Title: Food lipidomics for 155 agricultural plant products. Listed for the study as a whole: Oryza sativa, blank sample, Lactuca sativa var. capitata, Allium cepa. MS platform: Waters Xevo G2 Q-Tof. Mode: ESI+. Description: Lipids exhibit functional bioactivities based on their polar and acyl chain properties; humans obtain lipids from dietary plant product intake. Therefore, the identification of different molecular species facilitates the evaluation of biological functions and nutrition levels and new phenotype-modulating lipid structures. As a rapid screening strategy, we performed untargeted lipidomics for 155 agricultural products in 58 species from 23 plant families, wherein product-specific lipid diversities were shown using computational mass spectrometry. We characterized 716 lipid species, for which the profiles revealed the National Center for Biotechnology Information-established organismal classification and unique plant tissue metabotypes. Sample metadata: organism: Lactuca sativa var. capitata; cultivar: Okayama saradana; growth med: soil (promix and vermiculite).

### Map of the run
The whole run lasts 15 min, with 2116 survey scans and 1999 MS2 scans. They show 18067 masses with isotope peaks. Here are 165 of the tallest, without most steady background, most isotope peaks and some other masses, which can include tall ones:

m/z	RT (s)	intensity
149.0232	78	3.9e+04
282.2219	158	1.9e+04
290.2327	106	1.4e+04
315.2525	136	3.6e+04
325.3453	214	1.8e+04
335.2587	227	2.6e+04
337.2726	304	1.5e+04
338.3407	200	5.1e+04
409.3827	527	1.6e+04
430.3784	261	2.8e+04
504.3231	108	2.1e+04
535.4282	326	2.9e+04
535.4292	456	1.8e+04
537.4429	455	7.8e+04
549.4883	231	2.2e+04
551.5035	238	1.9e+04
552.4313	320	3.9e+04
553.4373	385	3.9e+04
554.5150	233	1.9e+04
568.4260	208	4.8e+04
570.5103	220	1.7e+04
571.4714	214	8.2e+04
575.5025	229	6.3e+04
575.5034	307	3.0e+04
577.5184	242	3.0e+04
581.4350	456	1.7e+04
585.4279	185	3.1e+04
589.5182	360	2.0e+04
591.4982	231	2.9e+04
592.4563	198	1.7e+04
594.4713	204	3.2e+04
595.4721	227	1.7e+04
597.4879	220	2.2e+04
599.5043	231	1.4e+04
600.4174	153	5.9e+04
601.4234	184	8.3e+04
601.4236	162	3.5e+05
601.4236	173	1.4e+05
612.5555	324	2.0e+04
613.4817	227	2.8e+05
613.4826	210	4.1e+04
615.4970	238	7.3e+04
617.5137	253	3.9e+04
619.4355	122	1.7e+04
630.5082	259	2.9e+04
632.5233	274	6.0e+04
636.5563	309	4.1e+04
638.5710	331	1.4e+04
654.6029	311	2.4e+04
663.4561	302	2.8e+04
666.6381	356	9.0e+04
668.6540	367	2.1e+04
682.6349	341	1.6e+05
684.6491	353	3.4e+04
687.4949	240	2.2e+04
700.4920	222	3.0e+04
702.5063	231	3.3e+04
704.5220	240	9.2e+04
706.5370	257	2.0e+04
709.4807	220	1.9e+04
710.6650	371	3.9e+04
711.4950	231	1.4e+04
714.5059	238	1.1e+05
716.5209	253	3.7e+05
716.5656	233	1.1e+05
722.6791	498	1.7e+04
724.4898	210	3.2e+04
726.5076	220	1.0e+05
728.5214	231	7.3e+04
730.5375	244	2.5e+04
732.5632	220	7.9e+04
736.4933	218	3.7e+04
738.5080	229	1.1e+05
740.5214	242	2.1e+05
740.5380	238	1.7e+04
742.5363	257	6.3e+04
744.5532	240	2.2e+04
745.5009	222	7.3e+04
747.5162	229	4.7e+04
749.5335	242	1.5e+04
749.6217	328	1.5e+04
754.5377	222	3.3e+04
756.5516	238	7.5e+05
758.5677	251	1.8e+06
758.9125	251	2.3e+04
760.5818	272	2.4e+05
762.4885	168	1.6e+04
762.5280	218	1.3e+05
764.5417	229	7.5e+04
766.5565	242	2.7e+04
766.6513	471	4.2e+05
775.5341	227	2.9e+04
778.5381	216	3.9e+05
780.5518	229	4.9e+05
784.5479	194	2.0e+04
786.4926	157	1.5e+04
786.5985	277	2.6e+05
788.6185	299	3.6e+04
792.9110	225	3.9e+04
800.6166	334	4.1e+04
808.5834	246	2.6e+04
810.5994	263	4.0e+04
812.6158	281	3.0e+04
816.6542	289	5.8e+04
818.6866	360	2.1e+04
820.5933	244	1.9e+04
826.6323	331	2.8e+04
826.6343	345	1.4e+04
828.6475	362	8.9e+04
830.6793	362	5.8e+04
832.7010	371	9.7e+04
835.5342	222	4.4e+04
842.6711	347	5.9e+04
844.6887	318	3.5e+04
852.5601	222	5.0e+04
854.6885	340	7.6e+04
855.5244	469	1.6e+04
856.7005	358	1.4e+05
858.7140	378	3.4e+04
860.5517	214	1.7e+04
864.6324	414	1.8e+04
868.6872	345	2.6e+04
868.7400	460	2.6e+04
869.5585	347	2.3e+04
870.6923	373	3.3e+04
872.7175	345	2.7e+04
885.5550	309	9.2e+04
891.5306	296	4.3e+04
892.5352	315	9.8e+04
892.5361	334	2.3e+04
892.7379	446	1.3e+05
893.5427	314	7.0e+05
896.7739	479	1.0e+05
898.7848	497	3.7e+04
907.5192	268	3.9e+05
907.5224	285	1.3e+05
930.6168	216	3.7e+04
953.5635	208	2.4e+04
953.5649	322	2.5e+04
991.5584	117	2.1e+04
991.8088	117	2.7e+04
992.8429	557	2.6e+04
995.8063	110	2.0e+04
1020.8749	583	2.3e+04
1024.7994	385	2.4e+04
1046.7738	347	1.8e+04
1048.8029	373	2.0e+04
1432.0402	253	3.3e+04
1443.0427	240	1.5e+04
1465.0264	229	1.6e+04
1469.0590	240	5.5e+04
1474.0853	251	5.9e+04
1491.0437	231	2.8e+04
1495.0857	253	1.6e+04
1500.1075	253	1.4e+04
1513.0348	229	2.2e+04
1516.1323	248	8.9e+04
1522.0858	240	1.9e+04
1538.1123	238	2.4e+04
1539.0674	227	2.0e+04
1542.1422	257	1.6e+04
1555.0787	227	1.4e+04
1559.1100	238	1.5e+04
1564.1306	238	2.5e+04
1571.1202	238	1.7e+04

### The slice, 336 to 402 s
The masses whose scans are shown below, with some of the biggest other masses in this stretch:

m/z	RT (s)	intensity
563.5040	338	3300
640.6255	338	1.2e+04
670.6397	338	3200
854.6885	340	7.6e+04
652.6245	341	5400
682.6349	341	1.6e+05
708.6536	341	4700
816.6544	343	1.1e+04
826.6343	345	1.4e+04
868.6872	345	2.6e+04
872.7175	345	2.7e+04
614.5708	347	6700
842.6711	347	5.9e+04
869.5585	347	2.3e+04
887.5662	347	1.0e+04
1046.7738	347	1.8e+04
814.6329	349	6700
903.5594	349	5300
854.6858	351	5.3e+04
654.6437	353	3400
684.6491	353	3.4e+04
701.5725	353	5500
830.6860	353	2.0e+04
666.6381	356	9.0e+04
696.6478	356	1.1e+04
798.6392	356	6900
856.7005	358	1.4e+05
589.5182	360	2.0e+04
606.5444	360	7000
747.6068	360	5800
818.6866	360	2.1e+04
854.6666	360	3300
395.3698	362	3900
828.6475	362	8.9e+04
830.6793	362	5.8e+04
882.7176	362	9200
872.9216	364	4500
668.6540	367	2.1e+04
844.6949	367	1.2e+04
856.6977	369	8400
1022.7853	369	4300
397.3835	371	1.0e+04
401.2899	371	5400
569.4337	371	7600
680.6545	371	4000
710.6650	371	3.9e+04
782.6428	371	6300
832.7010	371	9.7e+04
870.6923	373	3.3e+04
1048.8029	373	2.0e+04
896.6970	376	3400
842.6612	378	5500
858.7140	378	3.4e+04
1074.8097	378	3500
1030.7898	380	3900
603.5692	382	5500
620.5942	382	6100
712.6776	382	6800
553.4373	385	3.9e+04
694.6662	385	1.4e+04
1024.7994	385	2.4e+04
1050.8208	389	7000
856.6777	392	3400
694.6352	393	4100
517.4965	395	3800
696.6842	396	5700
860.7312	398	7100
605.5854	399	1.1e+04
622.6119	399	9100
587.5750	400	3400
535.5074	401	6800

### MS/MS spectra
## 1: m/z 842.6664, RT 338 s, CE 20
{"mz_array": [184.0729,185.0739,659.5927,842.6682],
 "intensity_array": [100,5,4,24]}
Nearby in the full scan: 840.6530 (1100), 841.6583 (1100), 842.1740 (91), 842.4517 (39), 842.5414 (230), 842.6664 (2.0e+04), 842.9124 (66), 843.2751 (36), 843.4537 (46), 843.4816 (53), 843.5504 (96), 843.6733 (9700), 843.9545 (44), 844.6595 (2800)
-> Likely formula C48H92NO8P ([M+H]+, ion C48H93NO8P+). (p = 0.99). Class: Glycerophospholipids.
Fragment ions: 184.0729 C5H15NO4P+; 842.6682 C48H93NO8P+ (precursor)

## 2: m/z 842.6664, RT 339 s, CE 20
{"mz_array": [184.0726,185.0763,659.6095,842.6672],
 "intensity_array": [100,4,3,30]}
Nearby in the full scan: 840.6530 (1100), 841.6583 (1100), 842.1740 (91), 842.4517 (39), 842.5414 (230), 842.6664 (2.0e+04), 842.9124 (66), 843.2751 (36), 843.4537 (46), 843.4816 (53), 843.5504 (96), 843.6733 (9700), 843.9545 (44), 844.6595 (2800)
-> Likely formula C48H92NO8P ([M+H]+, ion C48H93NO8P+). (p = 0.99). Class: Glycerophospholipids.
Fragment ions: 184.0726 C5H15NO4P+; 842.6672 C48H93NO8P+ (precursor)

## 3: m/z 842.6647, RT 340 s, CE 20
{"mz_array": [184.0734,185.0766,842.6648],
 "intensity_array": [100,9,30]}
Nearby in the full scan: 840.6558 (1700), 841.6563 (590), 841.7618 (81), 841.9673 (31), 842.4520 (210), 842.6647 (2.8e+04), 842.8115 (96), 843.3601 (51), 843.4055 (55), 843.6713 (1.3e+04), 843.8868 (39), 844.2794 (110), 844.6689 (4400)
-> [M+H]+ of PC 40:2, C48H92NO8P (rule-based lipid annotation).
Fragment ions: 184.0734 C5H15NO4P+; 842.6648 C48H93NO8P+ (precursor)

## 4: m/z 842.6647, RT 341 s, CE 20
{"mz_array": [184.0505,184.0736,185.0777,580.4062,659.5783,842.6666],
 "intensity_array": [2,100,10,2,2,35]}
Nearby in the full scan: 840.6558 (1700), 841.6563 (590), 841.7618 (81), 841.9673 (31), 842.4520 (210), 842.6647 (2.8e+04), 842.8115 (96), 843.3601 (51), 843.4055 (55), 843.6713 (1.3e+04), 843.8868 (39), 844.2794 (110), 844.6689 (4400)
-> [M+H]+ of PC 40:2, C48H92NO8P (rule-based lipid annotation). Only the total of carbons and double bonds is known.
Fragment ions: 184.0736 C5H15NO4P+; 842.6666 C48H93NO8P+ (precursor)

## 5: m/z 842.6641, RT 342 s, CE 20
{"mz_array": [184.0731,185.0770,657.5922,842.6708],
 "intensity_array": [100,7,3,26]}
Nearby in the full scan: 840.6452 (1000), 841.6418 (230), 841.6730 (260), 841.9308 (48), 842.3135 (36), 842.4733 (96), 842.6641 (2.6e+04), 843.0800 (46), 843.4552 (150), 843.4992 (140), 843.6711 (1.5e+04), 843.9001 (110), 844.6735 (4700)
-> [M+H]+ of PC 40:2, C48H92NO8P (rule-based lipid annotation).
Fragment ions: 184.0731 C5H15NO4P+; 842.6708 C48H93NO8P+ (precursor)

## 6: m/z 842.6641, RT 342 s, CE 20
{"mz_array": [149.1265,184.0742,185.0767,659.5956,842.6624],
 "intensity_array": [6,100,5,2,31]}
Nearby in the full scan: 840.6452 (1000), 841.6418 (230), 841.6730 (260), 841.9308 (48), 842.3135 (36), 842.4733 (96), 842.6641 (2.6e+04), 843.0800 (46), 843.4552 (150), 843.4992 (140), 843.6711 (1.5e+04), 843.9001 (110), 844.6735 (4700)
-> Fragments are those of a phosphatidylcholine. Mass fits PC 40:2, C48H92NO8P, as [M+H]+.
Fragment ions: 184.0742 C5H15NO4P+; 842.6624 C48H93NO8P+ (precursor)

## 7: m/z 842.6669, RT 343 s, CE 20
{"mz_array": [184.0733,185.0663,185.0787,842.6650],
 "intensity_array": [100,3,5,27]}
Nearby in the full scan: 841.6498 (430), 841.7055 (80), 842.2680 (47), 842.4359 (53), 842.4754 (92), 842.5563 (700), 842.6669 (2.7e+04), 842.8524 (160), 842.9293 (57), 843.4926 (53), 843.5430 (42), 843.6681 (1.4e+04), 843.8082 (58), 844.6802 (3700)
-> phosphatidylcholine; PC 40:2; C48H92NO8P; [M+H]+. Sum composition; the individual chains are not resolved.
Fragment ions: 184.0733 C5H15NO4P+; 842.6650 C48H93NO8P+ (precursor)

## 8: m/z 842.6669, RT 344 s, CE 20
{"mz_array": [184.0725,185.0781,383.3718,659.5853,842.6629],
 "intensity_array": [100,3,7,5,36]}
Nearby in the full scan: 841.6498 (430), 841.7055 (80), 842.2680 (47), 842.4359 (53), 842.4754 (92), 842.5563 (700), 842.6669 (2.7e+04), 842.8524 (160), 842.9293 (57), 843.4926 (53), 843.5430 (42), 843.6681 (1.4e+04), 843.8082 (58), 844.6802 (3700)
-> Lipid: PC 40:2 (C48H92NO8P, [M+H]+). Only the total of carbons and double bonds is known.
Fragment ions: 184.0725 C5H15NO4P+; 842.6629 C48H93NO8P+ (precursor)

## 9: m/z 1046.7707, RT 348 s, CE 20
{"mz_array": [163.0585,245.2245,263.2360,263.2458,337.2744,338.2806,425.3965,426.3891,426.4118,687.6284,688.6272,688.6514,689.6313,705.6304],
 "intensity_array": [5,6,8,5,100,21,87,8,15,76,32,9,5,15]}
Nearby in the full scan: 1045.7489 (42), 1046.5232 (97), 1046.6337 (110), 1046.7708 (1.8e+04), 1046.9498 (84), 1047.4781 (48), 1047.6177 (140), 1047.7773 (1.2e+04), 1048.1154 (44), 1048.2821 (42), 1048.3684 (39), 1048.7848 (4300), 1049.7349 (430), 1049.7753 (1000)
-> Formula only (level 4): ion C57H108NO15+; adduct uncertain.
Fragment ions: 245.2245 C18H29+; 263.2360 C18H31O+; 337.2744 C21H37O3+; 425.3965 C27H53O3+; 426.4118 C30H52N+; 687.6284 C45H83O4+; 688.6272 C44H82NO4+; 705.6304 C44H83NO5+•

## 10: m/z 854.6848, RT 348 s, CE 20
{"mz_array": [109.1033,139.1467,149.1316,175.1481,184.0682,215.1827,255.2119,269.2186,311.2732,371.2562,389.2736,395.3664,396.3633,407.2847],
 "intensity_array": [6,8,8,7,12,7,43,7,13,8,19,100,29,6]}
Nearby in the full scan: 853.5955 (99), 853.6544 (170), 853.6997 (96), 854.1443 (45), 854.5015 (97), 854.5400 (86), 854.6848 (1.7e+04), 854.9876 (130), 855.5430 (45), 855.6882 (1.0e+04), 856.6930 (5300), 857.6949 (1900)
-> Composition C53H92NO7+; not identified further. (p = 0.98). Class: Steroids and steroid derivatives.
Fragment ions: 149.1316 C11H17+; 175.1481 C13H19+; 255.2119 C19H27+; 311.2732 C23H35+; 371.2562 C24H35O3+; 389.2736 C27H35NO+•; 395.3664 C29H47+; 396.3633 C28H46N+

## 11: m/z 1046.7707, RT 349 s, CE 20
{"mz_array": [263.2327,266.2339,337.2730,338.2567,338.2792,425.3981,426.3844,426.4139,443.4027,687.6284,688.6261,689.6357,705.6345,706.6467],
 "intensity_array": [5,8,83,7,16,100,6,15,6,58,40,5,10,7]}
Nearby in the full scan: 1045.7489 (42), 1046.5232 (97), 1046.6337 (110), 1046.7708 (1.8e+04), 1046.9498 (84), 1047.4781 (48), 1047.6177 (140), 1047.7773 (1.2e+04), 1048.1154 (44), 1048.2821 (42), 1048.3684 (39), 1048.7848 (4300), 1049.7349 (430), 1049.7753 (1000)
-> Formula only (level 4): ion C57H108NO15+; adduct uncertain.
Fragment ions: 337.2730 C21H37O3+; 425.3981 C27H53O3+; 687.6284 C45H83O4+; 688.6261 C44H82NO4+; 705.6345 C45H85O5+

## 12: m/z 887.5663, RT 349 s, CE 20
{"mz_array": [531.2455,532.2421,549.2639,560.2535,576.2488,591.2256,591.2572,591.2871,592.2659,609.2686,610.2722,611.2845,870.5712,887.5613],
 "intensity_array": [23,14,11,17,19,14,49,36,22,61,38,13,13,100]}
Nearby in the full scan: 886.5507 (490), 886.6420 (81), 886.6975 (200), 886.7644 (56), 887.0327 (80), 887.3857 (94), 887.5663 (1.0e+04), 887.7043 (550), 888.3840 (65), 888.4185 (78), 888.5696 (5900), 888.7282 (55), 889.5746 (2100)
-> Ion formula probably C55H75N4O6+. (p = 0.55).
Fragment ions: 531.2455 C31H35N2O6+; 532.2421 C30H34N3O6+; 549.2639 C36H37O5+; 560.2535 C35H34N3O4+; 576.2488 C35H34N3O5+; 591.2256 C34H31N4O6+; 591.2572 C35H35N4O5+; 591.2871 C37H39N2O5+; 592.2659 C37H38NO6+; 609.2686 C35H37N4O6+; 611.2845 C35H39N4O6+; 870.5712 C55H74N4O5+•; 887.5613 C55H75N4O6+ (precursor)
Ranked candidates for C55H74N4O6 [M+H]+: Bacteriochlorophyll B, CC=C1c2cc3[nH]c4c(c3C)C(=O)C(C(=O)OC)c4c3nc(cc4[nH]c(cc(n2)C1C)c(C(C)=O)c4C)C(C)C3CCC(=O)OCC=C(C)CCCC(C)CCCC(C)CCCC(C)C: 0.20; other: 0.80

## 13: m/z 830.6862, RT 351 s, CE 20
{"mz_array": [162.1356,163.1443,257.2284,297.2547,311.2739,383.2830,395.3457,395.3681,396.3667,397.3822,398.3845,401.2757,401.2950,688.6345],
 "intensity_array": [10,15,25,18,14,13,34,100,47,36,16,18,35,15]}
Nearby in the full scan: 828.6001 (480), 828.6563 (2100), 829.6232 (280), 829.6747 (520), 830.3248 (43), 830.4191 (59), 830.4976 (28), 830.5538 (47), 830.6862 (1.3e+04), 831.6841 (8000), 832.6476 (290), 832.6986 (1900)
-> Composition C51H92NO7+; not identified further. (p = 0.99). Class: Steroids and steroid derivatives.
Fragment ions: 311.2739 C23H35+; 383.2830 C25H37NO2+•; 395.3681 C29H47+; 397.3822 C29H49+; 401.2950 C25H39NO3+•

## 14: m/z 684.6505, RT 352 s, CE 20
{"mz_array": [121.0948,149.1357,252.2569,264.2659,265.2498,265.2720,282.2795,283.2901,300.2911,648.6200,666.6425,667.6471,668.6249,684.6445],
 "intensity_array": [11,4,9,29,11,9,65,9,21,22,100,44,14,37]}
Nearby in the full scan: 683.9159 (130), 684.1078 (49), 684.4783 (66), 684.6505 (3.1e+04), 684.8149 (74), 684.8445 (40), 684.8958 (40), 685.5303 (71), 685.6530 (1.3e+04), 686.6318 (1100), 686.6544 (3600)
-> Likely formula C42H85NO5 ([M+H]+, ion C42H86NO5+). (p = 0.92). Class: Sphingolipids. This scan alone may not settle the call.
Fragment ions: 282.2795 C18H36NO+; 300.2911 C18H38NO2+; 666.6425 C42H84NO4+ (loss of H2O); 684.6445 C42H86NO5+ (precursor)

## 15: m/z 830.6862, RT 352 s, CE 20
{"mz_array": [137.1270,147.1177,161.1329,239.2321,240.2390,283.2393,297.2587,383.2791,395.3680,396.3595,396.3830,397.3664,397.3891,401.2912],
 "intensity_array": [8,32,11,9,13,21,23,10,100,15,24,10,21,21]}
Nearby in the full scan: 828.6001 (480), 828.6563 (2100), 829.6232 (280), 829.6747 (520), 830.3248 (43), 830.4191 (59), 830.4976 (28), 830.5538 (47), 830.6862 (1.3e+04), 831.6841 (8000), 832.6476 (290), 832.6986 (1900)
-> Composition C51H92NO7+; not identified further. (p = 0.97). Class: Steroids and steroid derivatives.
Fragment ions: 147.1177 C11H15+; 161.1329 C12H17+; 297.2587 C22H33+; 383.2791 C22H39O5+; 395.3680 C29H47+; 396.3830 C25H50NO2+; 397.3664 C25H49O3+; 401.2912 C22H41O6+

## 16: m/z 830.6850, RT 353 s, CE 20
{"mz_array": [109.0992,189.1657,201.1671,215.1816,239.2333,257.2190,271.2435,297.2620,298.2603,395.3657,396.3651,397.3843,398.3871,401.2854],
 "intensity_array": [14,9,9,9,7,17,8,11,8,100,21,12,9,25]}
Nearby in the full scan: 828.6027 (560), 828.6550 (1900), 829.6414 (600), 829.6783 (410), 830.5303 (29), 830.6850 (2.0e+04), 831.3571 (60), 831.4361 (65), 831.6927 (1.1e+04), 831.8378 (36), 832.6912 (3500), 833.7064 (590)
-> Composition C51H92NO7+; not identified further. (p = 0.99). Class: Steroids and steroid derivatives.
Fragment ions: 271.2435 C20H31+; 395.3657 C29H47+; 396.3651 C28H46N+; 397.3843 C29H49+; 401.2854 C29H37O+

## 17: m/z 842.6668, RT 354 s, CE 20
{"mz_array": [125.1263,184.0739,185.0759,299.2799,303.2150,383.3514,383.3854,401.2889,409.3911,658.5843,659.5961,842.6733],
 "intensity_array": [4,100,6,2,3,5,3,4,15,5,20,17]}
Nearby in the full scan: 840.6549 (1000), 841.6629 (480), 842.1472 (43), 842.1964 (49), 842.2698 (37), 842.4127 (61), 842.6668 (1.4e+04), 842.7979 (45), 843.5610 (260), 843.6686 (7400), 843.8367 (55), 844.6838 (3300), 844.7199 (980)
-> Fragments are those of a phosphatidylcholine. Mass fits PC 40:2, C48H92NO8P, as [M+H]+.
Fragment ions: 184.0739 C5H15NO4P+; 383.3514 C24H47O3+; 659.5961 C43H79O4+ (loss of C5H14NO4P); 842.6733 C48H93NO8P+ (precursor)

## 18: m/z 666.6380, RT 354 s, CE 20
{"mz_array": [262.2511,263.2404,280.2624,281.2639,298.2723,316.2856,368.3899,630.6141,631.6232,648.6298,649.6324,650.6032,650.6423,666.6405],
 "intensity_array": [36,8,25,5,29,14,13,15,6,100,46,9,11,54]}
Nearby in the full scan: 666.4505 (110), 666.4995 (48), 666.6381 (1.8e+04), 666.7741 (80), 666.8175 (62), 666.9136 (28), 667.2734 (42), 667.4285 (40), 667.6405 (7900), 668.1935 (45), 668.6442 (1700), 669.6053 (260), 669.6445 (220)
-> Composition C42H84NO4+; not identified further. (p = 1.00). Class: Sphingolipids.
Fragment ions: 262.2511 C18H32N+; 280.2624 C18H34NO+; 298.2723 C18H36NO2+; 316.2856 C18H38NO3+; 368.3899 C24H50NO+; 630.6141 C42H80NO2+ (loss of 2 H2O); 648.6298 C42H82NO3+ (loss of H2O); 666.6405 C42H84NO4+ (precursor)

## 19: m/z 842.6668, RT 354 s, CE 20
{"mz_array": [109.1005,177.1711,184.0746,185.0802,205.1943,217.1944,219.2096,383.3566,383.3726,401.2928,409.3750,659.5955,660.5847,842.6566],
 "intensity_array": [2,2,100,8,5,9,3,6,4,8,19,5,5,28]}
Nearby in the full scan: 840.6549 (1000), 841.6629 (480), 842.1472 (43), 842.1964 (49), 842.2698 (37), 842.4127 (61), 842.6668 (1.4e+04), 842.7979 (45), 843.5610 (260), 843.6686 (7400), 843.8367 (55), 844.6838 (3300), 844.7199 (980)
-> Lipid: PC 40:2 (C48H92NO8P, [M+H]+).
Fragment ions: 205.1943 C15H25+; 217.1944 C16H25+; 659.5955 C43H79O4+ (loss of C5H14NO4P); 842.6566 C48H93NO8P+ (precursor)

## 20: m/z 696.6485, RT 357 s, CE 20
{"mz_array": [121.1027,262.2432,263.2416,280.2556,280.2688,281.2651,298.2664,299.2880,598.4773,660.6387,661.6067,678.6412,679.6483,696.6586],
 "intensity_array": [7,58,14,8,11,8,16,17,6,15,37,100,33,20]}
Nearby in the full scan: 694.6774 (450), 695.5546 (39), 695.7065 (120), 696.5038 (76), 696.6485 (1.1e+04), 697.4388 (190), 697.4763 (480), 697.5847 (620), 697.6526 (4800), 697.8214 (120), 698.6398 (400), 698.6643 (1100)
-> A weak lead: Cer 43:1;O4, C43H85NO5, [M+H]+.

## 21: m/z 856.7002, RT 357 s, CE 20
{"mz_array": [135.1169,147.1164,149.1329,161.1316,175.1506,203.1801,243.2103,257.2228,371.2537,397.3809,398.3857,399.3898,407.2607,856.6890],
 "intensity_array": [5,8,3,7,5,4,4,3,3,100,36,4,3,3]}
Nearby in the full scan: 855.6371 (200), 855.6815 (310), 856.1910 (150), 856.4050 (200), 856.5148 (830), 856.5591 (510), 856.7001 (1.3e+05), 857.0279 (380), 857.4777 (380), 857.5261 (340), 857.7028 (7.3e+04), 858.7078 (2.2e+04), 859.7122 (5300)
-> Tentatively CCCCCC=CCC=CCCCCCCCC(=O)OCC1OC(OC2CCC3(C)C(=CCC4C3CCC3(C)C(C(C)CCC(CC)C(C)C)CCC43)C2)C(O)C(O)C1O or a related isomer (C53H90O7, [M+NH4]+). (p = 0.63). Class: Steroids and steroid derivatives.
Fragment ions: 135.1169 C10H15+; 147.1164 C11H15+; 161.1316 C12H17+; 397.3809 C29H49+

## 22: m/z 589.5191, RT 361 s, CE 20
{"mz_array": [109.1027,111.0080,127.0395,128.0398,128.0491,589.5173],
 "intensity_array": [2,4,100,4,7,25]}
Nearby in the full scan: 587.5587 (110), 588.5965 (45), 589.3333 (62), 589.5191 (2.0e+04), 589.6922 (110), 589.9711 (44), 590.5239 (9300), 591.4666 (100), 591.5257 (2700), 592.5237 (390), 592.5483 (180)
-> Ion formula probably C38H69O4+. (p = 0.77).
Fragment ions: 111.0080 C5H3O3+; 127.0395 C6H7O3+; 589.5173 C38H69O4+ (precursor)

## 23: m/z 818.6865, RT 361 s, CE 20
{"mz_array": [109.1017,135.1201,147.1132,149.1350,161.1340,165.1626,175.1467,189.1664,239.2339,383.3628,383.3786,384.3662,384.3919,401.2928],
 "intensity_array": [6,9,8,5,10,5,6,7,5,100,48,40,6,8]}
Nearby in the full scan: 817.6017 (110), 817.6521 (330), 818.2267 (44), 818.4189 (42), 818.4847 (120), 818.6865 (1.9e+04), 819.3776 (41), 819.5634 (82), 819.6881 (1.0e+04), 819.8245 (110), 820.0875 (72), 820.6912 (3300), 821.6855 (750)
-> Composition C50H92NO7+; not identified further. This scan alone may not settle the call. Some main peaks are unassigned, so the spectrum may be mixed.

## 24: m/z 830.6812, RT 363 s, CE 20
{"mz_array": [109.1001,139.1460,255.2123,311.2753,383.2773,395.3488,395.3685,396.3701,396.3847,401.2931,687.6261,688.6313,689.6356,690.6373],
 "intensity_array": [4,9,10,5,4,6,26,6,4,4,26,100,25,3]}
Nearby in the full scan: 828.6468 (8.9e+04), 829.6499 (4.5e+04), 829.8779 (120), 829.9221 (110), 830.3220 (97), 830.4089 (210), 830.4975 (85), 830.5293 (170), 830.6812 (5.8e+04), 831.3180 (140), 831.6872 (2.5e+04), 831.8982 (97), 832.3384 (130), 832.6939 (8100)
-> Tentatively 16:0-Glc-Stigmasterol, CCCCCCCCCCCCCCCC(=O)OCC1OC(OC2CCC3(C)C(=CCC4C3CCC3(C)C(C(C)C=CC(CC)C(C)C)CCC43)C2)C(O)C(O)C1O or a related isomer (C51H88O7, [M+NH4]+). (p = 0.61). Class: Steroids and steroid derivatives. This scan alone may not settle the call.
Fragment ions: 109.1001 C8H13+; 255.2123 C19H27+; 311.2753 C23H35+; 395.3685 C29H47+; 396.3847 C25H50NO2+; 687.6261 C45H83O4+ (loss of C6H9NO3); 688.6313 C45H84O4+•

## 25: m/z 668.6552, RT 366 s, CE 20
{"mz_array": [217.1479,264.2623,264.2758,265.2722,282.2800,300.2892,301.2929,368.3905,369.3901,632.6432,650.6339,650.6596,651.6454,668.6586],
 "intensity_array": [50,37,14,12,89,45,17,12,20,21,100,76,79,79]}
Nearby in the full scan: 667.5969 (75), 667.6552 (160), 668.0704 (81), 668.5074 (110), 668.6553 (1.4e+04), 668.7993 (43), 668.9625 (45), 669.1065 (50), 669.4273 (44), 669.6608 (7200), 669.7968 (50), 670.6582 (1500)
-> Composition C42H86NO4+; not identified further. This scan alone may not settle the call. Some main peaks are unassigned, so the spectrum may be mixed.

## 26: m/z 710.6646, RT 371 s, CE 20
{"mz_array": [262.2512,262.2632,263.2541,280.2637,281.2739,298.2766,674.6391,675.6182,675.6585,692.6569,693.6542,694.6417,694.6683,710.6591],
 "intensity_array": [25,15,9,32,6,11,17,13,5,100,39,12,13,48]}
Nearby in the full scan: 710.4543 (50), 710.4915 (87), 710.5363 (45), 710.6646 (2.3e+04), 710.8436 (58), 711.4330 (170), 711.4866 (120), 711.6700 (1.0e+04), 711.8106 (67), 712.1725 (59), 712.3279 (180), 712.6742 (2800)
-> A weak lead: Cer 44:1;O4, C44H87NO5, [M+H]+. This scan alone may not settle the call. (p = 0.54).
Fragment ions: 262.2512 C18H32N+; 280.2637 C18H34NO+; 692.6569 C44H86NO4+ (loss of H2O); 710.6591 C44H88NO5+ (precursor)

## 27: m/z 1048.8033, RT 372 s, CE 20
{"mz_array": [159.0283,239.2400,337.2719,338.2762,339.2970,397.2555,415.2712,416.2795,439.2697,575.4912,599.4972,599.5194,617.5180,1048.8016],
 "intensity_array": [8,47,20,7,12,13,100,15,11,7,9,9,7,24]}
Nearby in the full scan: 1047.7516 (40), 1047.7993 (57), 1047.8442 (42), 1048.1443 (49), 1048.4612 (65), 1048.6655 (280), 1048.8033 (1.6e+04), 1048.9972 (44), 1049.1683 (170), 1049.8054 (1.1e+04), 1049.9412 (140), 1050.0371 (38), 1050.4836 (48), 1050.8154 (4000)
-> Tentatively CCCCCC=CCC=CCCCCCCCC(=O)OCC(COC1OC(C(=O)O)C(O)C(O)C1OC(=O)CCCCCCCCCCCCCCC)OC(=O)CCCCCCCC=CCC=CCCCCC or a related isomer (C61H106O12, [M+NH4]+). (p = 0.59).
Fragment ions: 159.0283 C6H7O5+; 337.2719 C21H37O3+; 415.2712 C22H39O7+; 416.2795 C25H38NO4+; 439.2697 C24H39O7+; 617.5180 C39H69O5+; 1048.8016 C61H110NO12+ (precursor)

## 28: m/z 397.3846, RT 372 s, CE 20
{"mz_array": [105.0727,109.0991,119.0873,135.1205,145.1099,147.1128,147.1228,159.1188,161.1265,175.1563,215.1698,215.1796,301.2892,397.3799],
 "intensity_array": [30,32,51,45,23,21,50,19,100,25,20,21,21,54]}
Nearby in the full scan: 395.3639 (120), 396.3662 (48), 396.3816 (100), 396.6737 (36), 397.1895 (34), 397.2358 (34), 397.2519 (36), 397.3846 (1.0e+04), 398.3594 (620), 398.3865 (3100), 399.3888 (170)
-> Composition C29H49+; not identified further. May be an in-source fragment. Some main peaks are unassigned, so the spectrum may be mixed.

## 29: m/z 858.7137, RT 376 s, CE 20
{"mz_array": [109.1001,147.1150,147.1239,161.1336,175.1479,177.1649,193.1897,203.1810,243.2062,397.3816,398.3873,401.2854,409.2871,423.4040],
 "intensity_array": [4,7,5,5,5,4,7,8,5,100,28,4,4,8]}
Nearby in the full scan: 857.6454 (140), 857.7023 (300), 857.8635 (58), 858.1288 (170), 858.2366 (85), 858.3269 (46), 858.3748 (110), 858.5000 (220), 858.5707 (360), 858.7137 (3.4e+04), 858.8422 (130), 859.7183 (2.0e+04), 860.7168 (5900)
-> [M+NH4]+ of C53H92O7; probably Sitoindoside II, CCCCCCCCC=CCCCCCCCC(=O)OCC1OC(OC2CCC3(C)C(=CCC4C3CCC3(C)C(C(C)CCC(CC)C(C)C)CCC43)C2)C(O)C(O)C1O or a near isomer. (p = 0.82). Class: Steroids and steroid derivatives.
Fragment ions: 109.1001 C8H13+; 161.1336 C12H17+; 175.1479 C13H19+; 177.1649 C13H21+; 203.1810 C15H23+; 397.3816 C29H49+; 401.2854 C29H37O+; 409.2871 C31H37+
Ranked candidates for C53H92O7 [M+NH4]+: Sitoindoside II, CCCCCCCCC=CCCCCCCCC(=O)OCC1OC(OC2CCC3(C)C(=CCC4C3CCC3(C)C(C(C)CCC(CC)C(C)C)CCC43)C2)C(O)C(O)C1O: 0.39; CCCCCCCCC=CCCCCCCCC(=O)OC1C(CO)OC(OC2C=C3CCC4C(CCC5(C)C(C(C)CCC(CC)C(C)C)CCC45)C3(C)CC2)C(O)C1O (in silico): 0.03; other: 0.58

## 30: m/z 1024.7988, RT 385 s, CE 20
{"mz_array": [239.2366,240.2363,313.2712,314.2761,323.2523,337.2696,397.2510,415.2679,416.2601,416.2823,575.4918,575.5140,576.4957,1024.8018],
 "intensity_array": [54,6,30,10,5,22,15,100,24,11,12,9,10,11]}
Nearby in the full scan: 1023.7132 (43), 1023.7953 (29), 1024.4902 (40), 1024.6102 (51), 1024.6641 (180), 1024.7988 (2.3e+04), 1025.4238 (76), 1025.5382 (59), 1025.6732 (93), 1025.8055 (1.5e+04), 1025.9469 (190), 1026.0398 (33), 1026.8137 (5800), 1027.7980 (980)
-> Composition C59H110NO12+; not identified further. (p = 0.95). Class: Organooxygen compounds.
Fragment ions: 239.2366 C16H31O+; 397.2510 C29H33O+; 415.2679 C22H39O7+; 416.2601 C28H34NO2+; 416.2823 C25H38NO4+; 1024.8018 C59H110NO12+ (precursor)

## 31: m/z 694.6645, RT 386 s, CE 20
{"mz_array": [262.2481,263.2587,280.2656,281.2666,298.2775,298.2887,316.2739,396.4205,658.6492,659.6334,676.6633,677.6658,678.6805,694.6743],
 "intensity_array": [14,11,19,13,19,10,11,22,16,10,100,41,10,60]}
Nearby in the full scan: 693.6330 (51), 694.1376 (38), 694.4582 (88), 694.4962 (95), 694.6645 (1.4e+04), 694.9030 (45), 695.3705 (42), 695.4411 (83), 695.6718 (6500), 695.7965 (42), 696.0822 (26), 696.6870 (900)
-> Likely formula C44H87NO4 ([M+H]+, ion C44H88NO4+). (p = 0.95). Class: Sphingolipids.
Fragment ions: 280.2656 C18H34NO+; 316.2739 C22H36O+•; 396.4205 C26H54NO+; 658.6492 C44H84NO2+ (loss of 2 H2O); 659.6334 C44H83O3+ (loss of H2O + NH3); 676.6633 C44H86NO3+ (loss of H2O); 694.6743 C44H88NO4+ (precursor)

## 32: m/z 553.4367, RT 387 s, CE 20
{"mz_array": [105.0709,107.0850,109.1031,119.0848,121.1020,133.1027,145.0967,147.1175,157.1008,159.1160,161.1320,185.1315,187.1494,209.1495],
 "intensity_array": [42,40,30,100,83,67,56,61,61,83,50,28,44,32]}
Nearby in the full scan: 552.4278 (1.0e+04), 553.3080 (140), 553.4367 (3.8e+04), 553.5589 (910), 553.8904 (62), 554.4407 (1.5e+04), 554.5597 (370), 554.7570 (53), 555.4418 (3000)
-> Ion formula probably C40H57O+. (p = 0.89). Class: Prenol lipids. This scan alone may not settle the call.
Fragment ions: 105.0709 C8H9+; 107.0850 C8H11+; 119.0848 C9H11+; 147.1175 C11H15+; 157.1008 C12H13+; 159.1160 C12H15+; 161.1320 C12H17+; 185.1315 C14H17+; 187.1494 C14H19+
Ranked candidates for C40H56O [M+H]+: Rubixanthin, CC(C)=CCCC(C)=CC=CC(C)=CC=CC(C)=CC=CC=C(C)C=CC=C(C)C=CC1=C(C)CC(O)CC1(C)C: 0.12; beta-Cryptoxanthin, CC(C=CC=C(C)C=CC1=C(C)CCCC1(C)C)=CC=CC=C(C)C=CC=C(C)C=CC1=C(C)CC(O)CC1(C)C: 0.09; Zeinoxanthin, CC(C=CC=C(C)C=CC1=C(C)CC(O)CC1(C)C)=CC=CC=C(C)C=CC=C(C)C=CC1C(C)=CCCC1(C)C: 0.06; CC(C)=CCCC(C)=CC=CC(C)=CC=CC(C)=CC=CC=C(C)C=CC=C(C)C=CC1=C(C)CCCC1(C)CO: 0.05; other: 0.68

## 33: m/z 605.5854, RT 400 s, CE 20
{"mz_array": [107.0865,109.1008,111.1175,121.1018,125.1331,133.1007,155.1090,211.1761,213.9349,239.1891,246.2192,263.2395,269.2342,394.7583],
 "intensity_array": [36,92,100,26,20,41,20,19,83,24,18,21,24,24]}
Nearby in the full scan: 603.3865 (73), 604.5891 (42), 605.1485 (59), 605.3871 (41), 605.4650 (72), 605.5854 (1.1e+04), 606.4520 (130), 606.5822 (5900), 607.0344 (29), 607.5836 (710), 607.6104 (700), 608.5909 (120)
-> By mass alone: 133.1007 C10H13+, 125.1331 C9H17+, 111.1175 C8H15+, 109.1008 C8H13+, 107.0865 C8H11+.

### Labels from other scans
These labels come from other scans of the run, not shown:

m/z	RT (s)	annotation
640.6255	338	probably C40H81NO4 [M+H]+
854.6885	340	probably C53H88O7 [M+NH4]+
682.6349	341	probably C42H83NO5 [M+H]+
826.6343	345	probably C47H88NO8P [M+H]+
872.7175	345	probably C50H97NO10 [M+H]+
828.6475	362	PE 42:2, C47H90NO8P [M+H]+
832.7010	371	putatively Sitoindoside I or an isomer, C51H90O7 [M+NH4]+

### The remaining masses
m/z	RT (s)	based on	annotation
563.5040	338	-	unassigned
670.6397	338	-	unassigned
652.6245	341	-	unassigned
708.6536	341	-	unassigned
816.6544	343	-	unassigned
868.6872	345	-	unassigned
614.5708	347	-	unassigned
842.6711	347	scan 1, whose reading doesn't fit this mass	unassigned
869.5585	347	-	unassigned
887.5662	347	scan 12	tentatively C55H75N4O6+
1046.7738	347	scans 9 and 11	C57H108NO15+
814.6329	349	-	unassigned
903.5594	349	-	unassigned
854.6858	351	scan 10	C53H92NO7+
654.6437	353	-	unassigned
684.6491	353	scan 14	probably C42H85NO5 [M+H]+
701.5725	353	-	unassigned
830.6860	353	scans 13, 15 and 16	C51H92NO7+
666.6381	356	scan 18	C42H84NO4+
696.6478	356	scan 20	tentatively Cer 43:1;O4, C43H85NO5 [M+H]+
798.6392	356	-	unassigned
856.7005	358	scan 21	tentatively CCCCCC=CCC=CCCCCCCCC(=O)OCC1OC(OC2CCC3(C)C(=CCC4C3CCC3(C)C(C(C)CCC(CC)C(C)C)CCC43)C2)C(O)C(O)C1O or an isomer, C53H90O7 [M+NH4]+
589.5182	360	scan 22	tentatively C38H69O4+
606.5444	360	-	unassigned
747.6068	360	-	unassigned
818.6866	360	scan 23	probably C50H92NO7+ (the spectrum may be mixed)
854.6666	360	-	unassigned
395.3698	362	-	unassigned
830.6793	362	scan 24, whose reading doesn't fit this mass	unassigned
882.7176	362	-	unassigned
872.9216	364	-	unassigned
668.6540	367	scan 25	probably C42H86NO4+ (the spectrum may be mixed)
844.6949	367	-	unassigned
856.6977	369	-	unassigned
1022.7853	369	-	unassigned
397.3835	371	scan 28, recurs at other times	probably C29H49+ (the spectrum may be mixed) (perhaps background, or a peak's tail)
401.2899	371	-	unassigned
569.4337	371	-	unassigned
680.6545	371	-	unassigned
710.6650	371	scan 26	tentatively Cer 44:1;O4, C44H87NO5 [M+H]+
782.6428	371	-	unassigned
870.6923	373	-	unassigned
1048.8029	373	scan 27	tentatively CCCCCC=CCC=CCCCCCCCC(=O)OCC(COC1OC(C(=O)O)C(O)C(O)C1OC(=O)CCCCCCCCCCCCCCC)OC(=O)CCCCCCCC=CCC=CCCCCC or an isomer, C61H106O12 [M+NH4]+
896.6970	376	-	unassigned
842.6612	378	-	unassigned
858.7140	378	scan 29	likely Sitoindoside II or an isomer, C53H92O7 [M+NH4]+
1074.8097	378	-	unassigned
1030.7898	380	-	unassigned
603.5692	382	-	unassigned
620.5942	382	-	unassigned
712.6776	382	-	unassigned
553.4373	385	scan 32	tentatively C40H57O+
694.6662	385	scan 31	probably C44H87NO4 [M+H]+
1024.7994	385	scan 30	C59H110NO12+
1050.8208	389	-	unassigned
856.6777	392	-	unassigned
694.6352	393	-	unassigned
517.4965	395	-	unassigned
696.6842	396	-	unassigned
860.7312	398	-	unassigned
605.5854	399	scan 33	unassigned
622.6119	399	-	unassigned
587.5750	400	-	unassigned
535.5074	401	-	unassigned